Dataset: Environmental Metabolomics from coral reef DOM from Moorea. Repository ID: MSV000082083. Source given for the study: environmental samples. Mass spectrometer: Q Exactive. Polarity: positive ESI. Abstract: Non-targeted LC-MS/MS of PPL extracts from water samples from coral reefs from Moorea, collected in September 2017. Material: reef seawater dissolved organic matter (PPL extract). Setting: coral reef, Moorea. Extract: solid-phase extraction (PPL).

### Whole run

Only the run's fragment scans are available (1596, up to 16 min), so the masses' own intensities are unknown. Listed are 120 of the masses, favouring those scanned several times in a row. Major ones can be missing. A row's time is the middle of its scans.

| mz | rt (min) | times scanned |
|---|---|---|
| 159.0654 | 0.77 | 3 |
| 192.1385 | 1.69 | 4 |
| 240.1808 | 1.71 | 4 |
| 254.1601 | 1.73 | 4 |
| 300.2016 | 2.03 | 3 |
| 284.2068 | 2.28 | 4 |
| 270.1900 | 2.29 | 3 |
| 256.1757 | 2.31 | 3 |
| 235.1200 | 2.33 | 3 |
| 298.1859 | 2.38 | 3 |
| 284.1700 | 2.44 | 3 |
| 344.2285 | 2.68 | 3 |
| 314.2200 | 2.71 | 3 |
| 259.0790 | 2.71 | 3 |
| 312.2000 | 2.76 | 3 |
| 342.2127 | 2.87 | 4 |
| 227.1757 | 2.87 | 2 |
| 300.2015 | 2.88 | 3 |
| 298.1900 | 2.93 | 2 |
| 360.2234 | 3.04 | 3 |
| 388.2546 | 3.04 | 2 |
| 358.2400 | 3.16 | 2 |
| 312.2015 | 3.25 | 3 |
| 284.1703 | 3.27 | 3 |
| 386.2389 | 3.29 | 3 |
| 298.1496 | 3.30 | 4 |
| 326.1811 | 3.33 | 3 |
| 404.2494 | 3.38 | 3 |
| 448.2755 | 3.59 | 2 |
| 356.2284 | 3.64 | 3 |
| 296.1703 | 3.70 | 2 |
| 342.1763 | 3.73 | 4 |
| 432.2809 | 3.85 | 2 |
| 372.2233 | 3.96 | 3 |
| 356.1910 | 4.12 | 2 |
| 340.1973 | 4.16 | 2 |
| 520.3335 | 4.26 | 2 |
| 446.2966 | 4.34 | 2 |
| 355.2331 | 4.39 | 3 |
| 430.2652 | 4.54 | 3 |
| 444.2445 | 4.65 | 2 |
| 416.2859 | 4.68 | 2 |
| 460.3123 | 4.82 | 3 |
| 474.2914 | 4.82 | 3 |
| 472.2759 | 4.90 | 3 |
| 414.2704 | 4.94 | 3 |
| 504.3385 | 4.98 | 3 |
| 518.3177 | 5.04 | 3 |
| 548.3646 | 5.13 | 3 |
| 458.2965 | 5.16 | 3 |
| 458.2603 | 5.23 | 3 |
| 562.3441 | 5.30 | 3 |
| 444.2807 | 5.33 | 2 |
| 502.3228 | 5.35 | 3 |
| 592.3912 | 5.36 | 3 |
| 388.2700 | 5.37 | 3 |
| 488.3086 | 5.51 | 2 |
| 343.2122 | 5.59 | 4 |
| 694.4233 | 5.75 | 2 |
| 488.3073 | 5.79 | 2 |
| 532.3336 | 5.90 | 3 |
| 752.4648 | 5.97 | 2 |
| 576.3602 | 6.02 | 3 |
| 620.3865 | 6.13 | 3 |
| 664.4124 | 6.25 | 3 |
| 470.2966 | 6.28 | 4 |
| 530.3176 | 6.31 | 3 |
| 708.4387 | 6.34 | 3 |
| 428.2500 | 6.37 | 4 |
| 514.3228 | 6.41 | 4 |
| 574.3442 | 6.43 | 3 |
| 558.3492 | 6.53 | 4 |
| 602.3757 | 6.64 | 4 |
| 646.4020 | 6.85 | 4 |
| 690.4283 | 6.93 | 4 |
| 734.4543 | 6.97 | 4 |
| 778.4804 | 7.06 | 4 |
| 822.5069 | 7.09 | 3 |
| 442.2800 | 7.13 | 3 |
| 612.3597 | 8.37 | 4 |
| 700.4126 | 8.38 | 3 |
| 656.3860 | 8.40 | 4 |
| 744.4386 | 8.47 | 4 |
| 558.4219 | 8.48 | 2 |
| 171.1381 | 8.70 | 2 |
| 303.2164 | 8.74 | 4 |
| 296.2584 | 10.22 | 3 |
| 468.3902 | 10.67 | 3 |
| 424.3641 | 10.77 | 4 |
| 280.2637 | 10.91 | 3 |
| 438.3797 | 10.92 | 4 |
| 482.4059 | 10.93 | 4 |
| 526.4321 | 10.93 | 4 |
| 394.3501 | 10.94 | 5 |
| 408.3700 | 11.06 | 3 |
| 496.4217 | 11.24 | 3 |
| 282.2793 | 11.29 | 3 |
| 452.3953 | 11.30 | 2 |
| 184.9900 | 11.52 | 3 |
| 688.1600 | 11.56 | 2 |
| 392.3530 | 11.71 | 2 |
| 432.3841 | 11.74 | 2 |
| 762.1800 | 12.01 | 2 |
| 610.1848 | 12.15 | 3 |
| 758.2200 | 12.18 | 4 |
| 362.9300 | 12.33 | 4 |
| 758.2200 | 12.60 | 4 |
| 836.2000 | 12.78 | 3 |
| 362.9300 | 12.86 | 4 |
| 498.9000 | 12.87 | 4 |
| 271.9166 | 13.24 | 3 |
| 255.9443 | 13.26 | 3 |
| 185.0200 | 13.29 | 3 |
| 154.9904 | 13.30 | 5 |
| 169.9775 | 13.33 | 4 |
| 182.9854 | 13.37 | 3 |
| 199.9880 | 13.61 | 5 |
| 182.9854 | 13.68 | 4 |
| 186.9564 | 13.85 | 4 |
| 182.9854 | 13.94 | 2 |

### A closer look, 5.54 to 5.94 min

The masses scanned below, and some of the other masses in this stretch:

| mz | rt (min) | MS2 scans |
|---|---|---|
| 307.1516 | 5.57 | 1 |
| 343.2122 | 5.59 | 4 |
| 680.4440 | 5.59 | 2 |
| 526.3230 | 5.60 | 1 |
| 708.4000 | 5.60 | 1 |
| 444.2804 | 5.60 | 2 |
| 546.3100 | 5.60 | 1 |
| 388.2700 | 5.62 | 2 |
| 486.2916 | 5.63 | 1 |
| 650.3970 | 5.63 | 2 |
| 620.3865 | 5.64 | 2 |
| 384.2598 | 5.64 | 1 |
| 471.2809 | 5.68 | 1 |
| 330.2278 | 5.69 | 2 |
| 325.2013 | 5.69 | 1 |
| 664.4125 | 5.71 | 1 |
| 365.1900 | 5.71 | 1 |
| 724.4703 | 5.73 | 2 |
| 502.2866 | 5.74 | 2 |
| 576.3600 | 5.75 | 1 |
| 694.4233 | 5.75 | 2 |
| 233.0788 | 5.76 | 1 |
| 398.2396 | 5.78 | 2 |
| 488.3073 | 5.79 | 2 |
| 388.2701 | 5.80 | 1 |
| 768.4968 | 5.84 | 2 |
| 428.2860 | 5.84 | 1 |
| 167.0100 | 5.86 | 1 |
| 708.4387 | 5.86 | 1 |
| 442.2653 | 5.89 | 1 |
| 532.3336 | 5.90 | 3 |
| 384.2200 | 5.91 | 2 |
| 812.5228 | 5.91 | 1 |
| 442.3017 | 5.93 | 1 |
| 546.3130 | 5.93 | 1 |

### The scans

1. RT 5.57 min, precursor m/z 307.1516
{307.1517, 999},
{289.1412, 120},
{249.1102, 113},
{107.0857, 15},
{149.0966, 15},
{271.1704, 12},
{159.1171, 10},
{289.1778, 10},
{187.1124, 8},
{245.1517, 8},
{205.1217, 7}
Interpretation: C15H24NaO5+; most likely C15H24O5 as [M+Na]+. No structure assigned.
Peak assignments:
  107.0857 C8H11+
  149.0966 C10H13O+
  159.1171 C12H15+
  187.1124 C13H15O+
  205.1217 C13H17O2+
  245.1517 C14H22NaO2+ loss of CH2O3
  249.1102 C12H18NaO4+ loss of C3H6O
  289.1412 C15H22NaO4+ loss of H2O
  307.1517 C15H24NaO5+ (precursor)

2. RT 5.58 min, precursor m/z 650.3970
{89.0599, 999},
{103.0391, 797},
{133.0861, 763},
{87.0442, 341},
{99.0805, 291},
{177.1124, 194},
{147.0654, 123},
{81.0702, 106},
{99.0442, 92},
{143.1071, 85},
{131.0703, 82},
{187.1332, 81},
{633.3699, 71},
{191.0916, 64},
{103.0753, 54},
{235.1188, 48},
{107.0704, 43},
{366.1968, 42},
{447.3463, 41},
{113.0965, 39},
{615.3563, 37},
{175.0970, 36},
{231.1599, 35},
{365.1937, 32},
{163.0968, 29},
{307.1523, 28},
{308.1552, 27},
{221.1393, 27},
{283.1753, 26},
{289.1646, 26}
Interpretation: C28H60NO15+; most likely C28H56O15 as [M+NH4]+. No structure assigned.
Peak assignments:
  81.0702 C6H9+
  87.0442 C4H7O2+
  89.0599 C4H9O2+
  99.0442 C5H7O2+
  99.0805 C6H11O+
  103.0391 C4H7O3+
  103.0753 C5H11O2+
  107.0704 C4H11O3+
  131.0703 C6H11O3+
  143.1071 C8H15O2+
  147.0654 C6H11O4+
  187.1332 C10H19O3+
  191.0916 C8H15O5+
  235.1188 C10H19O6+
  633.3699 C28H57O15+ loss of NH3

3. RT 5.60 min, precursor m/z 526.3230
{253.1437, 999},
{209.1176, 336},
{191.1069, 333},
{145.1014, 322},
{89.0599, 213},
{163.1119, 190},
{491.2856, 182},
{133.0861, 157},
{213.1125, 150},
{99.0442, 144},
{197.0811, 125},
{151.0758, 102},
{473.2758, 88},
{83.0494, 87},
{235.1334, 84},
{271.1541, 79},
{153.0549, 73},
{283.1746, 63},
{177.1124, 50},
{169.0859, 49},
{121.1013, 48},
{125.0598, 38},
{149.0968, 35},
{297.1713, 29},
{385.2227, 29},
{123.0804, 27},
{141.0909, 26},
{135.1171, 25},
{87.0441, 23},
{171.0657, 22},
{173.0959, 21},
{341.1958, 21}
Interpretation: C24H48NO11+; most likely C24H44O11 as [M+NH4]+. No structure assigned.
Peak assignments:
  83.0494 C5H7O+
  89.0599 C4H9O2+
  99.0442 C5H7O2+
  121.1013 C9H13+
  145.1014 C11H13+
  151.0758 C9H11O2+
  153.0549 C8H9O3+
  163.1119 C11H15O+
  169.0859 C9H13O3+
  191.1069 C12H15O2+
  197.0811 C10H13O4+
  209.1176 C12H17O3+
  213.1125 C11H17O4+
  235.1334 C14H19O3+
  253.1437 C14H21O4+
  271.1541 C14H23O5+
  283.1746 C12H27O7+
  473.2758 C24H41O9+ loss of 2 H2O + NH3
  491.2856 C24H43O10+ loss of H2O + NH3

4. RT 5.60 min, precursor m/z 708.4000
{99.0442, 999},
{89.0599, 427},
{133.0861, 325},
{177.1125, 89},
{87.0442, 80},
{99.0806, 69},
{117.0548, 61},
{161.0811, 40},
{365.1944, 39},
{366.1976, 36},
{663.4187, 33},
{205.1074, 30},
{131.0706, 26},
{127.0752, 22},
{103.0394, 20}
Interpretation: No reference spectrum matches. Formula candidates: C34H62NO12S+, score 0.57. Assuming C34H62NO12S+: fragment formulas: 161.0811 C7H13O4+, 117.0548 C5H9O3+, 99.0806 C6H11O+, 99.0442 C5H7O2+, 89.0599 C4H9O2+, 87.0442 C4H7O2+.

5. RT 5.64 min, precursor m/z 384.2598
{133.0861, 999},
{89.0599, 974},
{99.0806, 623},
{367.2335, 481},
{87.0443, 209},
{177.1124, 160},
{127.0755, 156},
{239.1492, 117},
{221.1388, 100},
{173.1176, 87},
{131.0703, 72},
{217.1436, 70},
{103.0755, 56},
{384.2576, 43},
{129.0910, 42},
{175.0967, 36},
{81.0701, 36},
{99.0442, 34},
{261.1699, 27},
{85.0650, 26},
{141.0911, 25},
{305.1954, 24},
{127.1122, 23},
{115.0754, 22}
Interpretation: C17H38NO8+; most likely C17H34O8 as [M+NH4]+. No structure assigned.
Peak assignments:
  87.0443 C4H7O2+
  89.0599 C4H9O2+
  99.0806 C6H11O+
  103.0755 C5H11O2+
  127.0755 C7H11O2+
  129.0910 C7H13O2+
  131.0703 C6H11O3+
  173.1176 C9H17O3+
  221.1388 C10H21O5+
  239.1492 C10H23O6+
  367.2335 C17H35O8+ loss of NH3
  384.2576 C17H38NO8+ (precursor)

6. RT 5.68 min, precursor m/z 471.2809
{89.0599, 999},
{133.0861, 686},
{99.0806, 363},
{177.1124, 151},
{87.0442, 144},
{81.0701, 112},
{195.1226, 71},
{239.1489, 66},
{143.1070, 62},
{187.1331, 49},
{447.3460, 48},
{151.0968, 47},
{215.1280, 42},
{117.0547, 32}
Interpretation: C21H43O11+; most likely C21H42O11 as [M+H]+. No structure assigned.
Peak assignments:
  81.0701 C6H9+
  87.0442 C4H7O2+
  89.0599 C4H9O2+
  99.0806 C6H11O+
  143.1070 C8H15O2+
  151.0968 C6H15O4+
  187.1331 C10H19O3+
  195.1226 C8H19O5+
  215.1280 C11H19O4+
  239.1489 C10H23O6+

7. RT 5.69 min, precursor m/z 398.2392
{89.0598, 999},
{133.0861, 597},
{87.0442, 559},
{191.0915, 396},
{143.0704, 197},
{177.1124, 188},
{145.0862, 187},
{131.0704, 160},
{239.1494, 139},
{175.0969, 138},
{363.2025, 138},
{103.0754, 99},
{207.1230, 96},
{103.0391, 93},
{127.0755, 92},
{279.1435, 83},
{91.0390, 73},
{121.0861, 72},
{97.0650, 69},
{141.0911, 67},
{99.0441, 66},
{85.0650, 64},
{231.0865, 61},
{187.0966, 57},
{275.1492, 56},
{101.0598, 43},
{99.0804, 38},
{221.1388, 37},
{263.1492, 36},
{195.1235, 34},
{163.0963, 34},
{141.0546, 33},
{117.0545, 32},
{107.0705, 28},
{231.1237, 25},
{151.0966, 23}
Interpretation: C17H36NO9+; most likely C17H32O9 as [M+NH4]+. No structure assigned. A better scan would help confirm this.
Peak assignments:
  85.0650 C5H9O+
  87.0442 C4H7O2+
  89.0598 C4H9O2+
  91.0390 C3H7O3+
  97.0650 C6H9O+
  99.0441 C5H7O2+
  101.0598 C5H9O2+
  103.0391 C4H7O3+
  103.0754 C5H11O2+
  121.0861 C5H13O3+
  127.0755 C7H11O2+
  131.0704 C6H11O3+
  141.0911 C8H13O2+
  143.0704 C7H11O3+
  145.0862 C7H13O3+
  175.0969 C8H15O4+
  187.0966 C9H15O4+
  191.0915 C8H15O5+
  207.1230 C9H19O5+
  239.1494 C10H23O6+
  279.1435 C12H23O7+
  363.2025 C17H31O8+ loss of H2O + NH3

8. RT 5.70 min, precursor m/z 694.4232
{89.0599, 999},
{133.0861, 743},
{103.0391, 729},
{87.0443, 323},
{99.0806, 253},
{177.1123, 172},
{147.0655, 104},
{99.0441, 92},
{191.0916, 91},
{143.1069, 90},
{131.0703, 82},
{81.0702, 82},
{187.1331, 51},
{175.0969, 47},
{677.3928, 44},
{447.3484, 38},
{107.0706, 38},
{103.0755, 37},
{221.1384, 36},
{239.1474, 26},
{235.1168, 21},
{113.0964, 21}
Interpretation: C30H64NO16+; most likely C30H60O16 as [M+NH4]+. No structure assigned.
Peak assignments:
  81.0702 C6H9+
  87.0443 C4H7O2+
  89.0599 C4H9O2+
  99.0441 C5H7O2+
  99.0806 C6H11O+
  103.0391 C4H7O3+
  131.0703 C6H11O3+
  143.1069 C8H15O2+
  147.0655 C6H11O4+
  175.0969 C8H15O4+
  187.1331 C10H19O3+
  191.0916 C8H15O5+

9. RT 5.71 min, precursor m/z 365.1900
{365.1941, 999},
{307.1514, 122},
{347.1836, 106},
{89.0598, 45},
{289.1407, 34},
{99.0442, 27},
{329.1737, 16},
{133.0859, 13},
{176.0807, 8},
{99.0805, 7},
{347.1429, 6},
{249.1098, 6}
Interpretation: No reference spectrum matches. No formula scored well. By mass alone: 99.0805 C6H11O+, 99.0442 C5H7O2+, 89.0598 C4H9O2+. Often a marker: 89.0598 (polyethylene glycol unit); isomers are possible.

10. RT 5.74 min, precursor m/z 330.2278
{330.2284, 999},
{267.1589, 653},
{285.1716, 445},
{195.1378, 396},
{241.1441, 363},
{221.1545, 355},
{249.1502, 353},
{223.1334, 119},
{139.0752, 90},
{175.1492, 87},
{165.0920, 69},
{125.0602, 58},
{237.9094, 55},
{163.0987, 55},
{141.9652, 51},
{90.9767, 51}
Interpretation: C17H32NO5+; most likely C17H28O5 as [M+NH4]+. No structure assigned.
Peak assignments:
  125.0602 C7H9O2+
  139.0752 C8H11O2+
  165.0920 C10H13O2+
  175.1492 C13H19+
  195.1378 C12H19O2+
  221.1545 C14H21O2+
  241.1441 C13H21O4+ loss of C4H11NO
  267.1589 C15H23O4+
  330.2284 C17H32NO5+ (precursor)

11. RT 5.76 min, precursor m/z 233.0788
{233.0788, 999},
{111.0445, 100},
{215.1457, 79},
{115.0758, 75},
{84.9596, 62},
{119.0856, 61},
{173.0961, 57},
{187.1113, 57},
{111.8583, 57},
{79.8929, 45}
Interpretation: Ion formula probably C11H14NaO4+. A better scan would help confirm this.

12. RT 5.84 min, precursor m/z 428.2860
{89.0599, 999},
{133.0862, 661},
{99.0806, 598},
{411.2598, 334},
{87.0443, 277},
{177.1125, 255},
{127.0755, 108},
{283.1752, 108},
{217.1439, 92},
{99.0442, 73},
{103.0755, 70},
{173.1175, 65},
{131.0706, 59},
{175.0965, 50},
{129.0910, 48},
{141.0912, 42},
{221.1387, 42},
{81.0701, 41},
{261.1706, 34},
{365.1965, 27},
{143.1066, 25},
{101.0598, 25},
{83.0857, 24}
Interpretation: Ion formula probably C19H42NO9+.
Peak assignments:
  81.0701 C6H9+
  87.0443 C4H7O2+
  89.0599 C4H9O2+
  99.0442 C5H7O2+
  99.0806 C6H11O+
  103.0755 C5H11O2+
  127.0755 C7H11O2+
  129.0910 C7H13O2+
  131.0706 C6H11O3+
  141.0912 C8H13O2+
  173.1175 C9H17O3+
  175.0965 C8H15O4+
  217.1439 C11H21O4+
  221.1387 C10H21O5+
  283.1752 C12H27O7+
  411.2598 C19H39O9+ loss of NH3
Structure candidates for C19H38O9 [M+NH4]+, most likely first:
  C=CCOCCOCCOCCOCCOCCOCCOCCOCCO: 26%
  none of these: 74%

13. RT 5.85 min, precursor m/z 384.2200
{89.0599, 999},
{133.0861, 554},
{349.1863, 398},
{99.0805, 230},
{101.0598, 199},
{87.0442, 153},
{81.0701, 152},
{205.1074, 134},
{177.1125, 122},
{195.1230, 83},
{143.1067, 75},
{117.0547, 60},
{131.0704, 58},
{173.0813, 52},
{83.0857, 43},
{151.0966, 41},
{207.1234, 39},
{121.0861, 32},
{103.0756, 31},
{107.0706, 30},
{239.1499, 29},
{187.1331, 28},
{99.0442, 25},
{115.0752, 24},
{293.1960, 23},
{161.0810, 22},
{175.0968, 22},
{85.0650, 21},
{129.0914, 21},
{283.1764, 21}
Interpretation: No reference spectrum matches. No formula scored well. By mass alone: 173.0813 C8H13O4+, 143.1067 C8H15O2+, 131.0704 C6H11O3+, 117.0547 C5H9O3+, 101.0598 C5H9O2+, 99.0805 C6H11O+, 89.0599 C4H9O2+, 87.0442 C4H7O2+, 81.0701 C6H9+. Often a marker: 89.0599 (polyethylene glycol unit); isomers are possible.

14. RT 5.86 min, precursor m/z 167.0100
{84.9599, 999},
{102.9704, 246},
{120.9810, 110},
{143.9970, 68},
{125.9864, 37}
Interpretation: Likely calcium adduct ion: CaC3H8N2O2Na+.

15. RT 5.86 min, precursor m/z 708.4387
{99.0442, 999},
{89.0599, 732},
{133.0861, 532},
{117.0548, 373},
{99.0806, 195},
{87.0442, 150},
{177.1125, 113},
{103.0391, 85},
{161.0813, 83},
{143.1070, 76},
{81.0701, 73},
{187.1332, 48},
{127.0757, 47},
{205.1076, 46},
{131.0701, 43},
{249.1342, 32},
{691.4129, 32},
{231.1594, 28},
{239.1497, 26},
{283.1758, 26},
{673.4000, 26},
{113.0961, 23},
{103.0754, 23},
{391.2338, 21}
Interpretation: C31H66NO16+; most likely C31H62O16 as [M+NH4]+. No structure assigned.
Peak assignments:
  81.0701 C6H9+
  87.0442 C4H7O2+
  89.0599 C4H9O2+
  99.0442 C5H7O2+
  99.0806 C6H11O+
  103.0391 C4H7O3+
  117.0548 C5H9O3+
  127.0757 C7H11O2+
  131.0701 C6H11O3+
  143.1070 C8H15O2+
  161.0813 C7H13O4+
  187.1332 C10H19O3+
  205.1076 C9H17O5+

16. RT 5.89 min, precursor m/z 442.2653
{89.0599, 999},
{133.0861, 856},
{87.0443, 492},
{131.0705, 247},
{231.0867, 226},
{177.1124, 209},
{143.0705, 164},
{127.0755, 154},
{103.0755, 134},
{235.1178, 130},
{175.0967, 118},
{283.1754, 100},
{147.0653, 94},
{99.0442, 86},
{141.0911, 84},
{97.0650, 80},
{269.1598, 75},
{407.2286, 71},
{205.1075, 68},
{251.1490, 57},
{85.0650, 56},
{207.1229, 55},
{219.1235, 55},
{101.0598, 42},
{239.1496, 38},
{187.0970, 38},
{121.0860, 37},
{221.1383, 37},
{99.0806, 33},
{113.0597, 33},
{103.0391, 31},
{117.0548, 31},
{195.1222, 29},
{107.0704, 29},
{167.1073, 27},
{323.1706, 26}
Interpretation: Ion formula probably C19H40NO10+.
Peak assignments:
  85.0650 C5H9O+
  87.0443 C4H7O2+
  89.0599 C4H9O2+
  97.0650 C6H9O+
  99.0442 C5H7O2+
  101.0598 C5H9O2+
  103.0755 C5H11O2+
  127.0755 C7H11O2+
  131.0705 C6H11O3+
  141.0911 C8H13O2+
  143.0705 C7H11O3+
  147.0653 C6H11O4+
  175.0967 C8H15O4+
  205.1075 C9H17O5+
  207.1229 C9H19O5+
  219.1235 C10H19O5+
  231.0867 C10H15O6+
  235.1178 C10H19O6+
  251.1490 C11H23O6+
  269.1598 C11H25O7+
  283.1754 C12H27O7+
  407.2286 C19H35O9+ loss of H2O + NH3

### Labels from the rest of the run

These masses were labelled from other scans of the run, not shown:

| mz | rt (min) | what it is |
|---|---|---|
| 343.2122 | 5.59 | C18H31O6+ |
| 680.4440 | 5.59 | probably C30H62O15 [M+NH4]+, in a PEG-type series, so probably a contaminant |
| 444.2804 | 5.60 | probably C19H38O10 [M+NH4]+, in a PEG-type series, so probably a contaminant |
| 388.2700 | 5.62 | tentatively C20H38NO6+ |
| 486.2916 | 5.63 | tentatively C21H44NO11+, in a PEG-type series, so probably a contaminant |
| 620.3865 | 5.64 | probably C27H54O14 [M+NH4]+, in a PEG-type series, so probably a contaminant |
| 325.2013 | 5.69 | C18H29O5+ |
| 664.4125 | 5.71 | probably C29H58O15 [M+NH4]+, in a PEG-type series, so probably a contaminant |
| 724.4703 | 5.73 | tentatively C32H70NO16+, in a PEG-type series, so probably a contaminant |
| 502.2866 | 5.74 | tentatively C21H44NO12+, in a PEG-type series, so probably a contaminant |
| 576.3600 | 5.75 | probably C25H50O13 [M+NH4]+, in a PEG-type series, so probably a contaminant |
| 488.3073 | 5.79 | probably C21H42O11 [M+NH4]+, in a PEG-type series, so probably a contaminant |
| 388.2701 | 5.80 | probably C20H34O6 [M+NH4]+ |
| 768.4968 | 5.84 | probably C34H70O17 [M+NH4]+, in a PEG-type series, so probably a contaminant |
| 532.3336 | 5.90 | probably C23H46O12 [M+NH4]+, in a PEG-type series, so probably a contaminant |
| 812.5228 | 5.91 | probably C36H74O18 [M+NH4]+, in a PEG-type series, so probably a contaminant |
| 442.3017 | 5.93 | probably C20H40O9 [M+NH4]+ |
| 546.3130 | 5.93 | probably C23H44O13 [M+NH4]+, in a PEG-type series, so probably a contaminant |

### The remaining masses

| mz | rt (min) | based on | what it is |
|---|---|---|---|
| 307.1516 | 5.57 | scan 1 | probably C15H24O5 [M+Na]+ |
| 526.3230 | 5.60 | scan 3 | probably C24H44O11 [M+NH4]+ |
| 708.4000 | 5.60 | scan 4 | unassigned |
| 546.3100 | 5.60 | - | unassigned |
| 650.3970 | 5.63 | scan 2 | probably C28H56O15 [M+NH4]+ |
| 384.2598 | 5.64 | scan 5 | probably C17H34O8 [M+NH4]+, in a PEG-type series, so probably a contaminant |
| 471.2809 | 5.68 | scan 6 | probably C21H42O11 [M+H]+ |
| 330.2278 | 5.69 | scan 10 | probably C17H28O5 [M+NH4]+ |
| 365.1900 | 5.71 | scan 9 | unassigned |
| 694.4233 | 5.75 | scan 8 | probably C30H60O16 [M+NH4]+ |
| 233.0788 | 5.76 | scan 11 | tentatively C11H14NaO4+ |
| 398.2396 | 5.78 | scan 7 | probably C17H32O9 [M+NH4]+, in a PEG-type series, so probably a contaminant |
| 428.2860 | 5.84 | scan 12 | tentatively C19H42NO9+, in a PEG-type series, so probably a contaminant |
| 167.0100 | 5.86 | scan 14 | probably a calcium adduct ion |
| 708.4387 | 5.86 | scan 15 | probably C31H62O16 [M+NH4]+, in a PEG-type series, so probably a contaminant |
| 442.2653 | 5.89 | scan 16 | tentatively C19H40NO10+, in a PEG-type series, so probably a contaminant |
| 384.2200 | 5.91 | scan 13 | unassigned |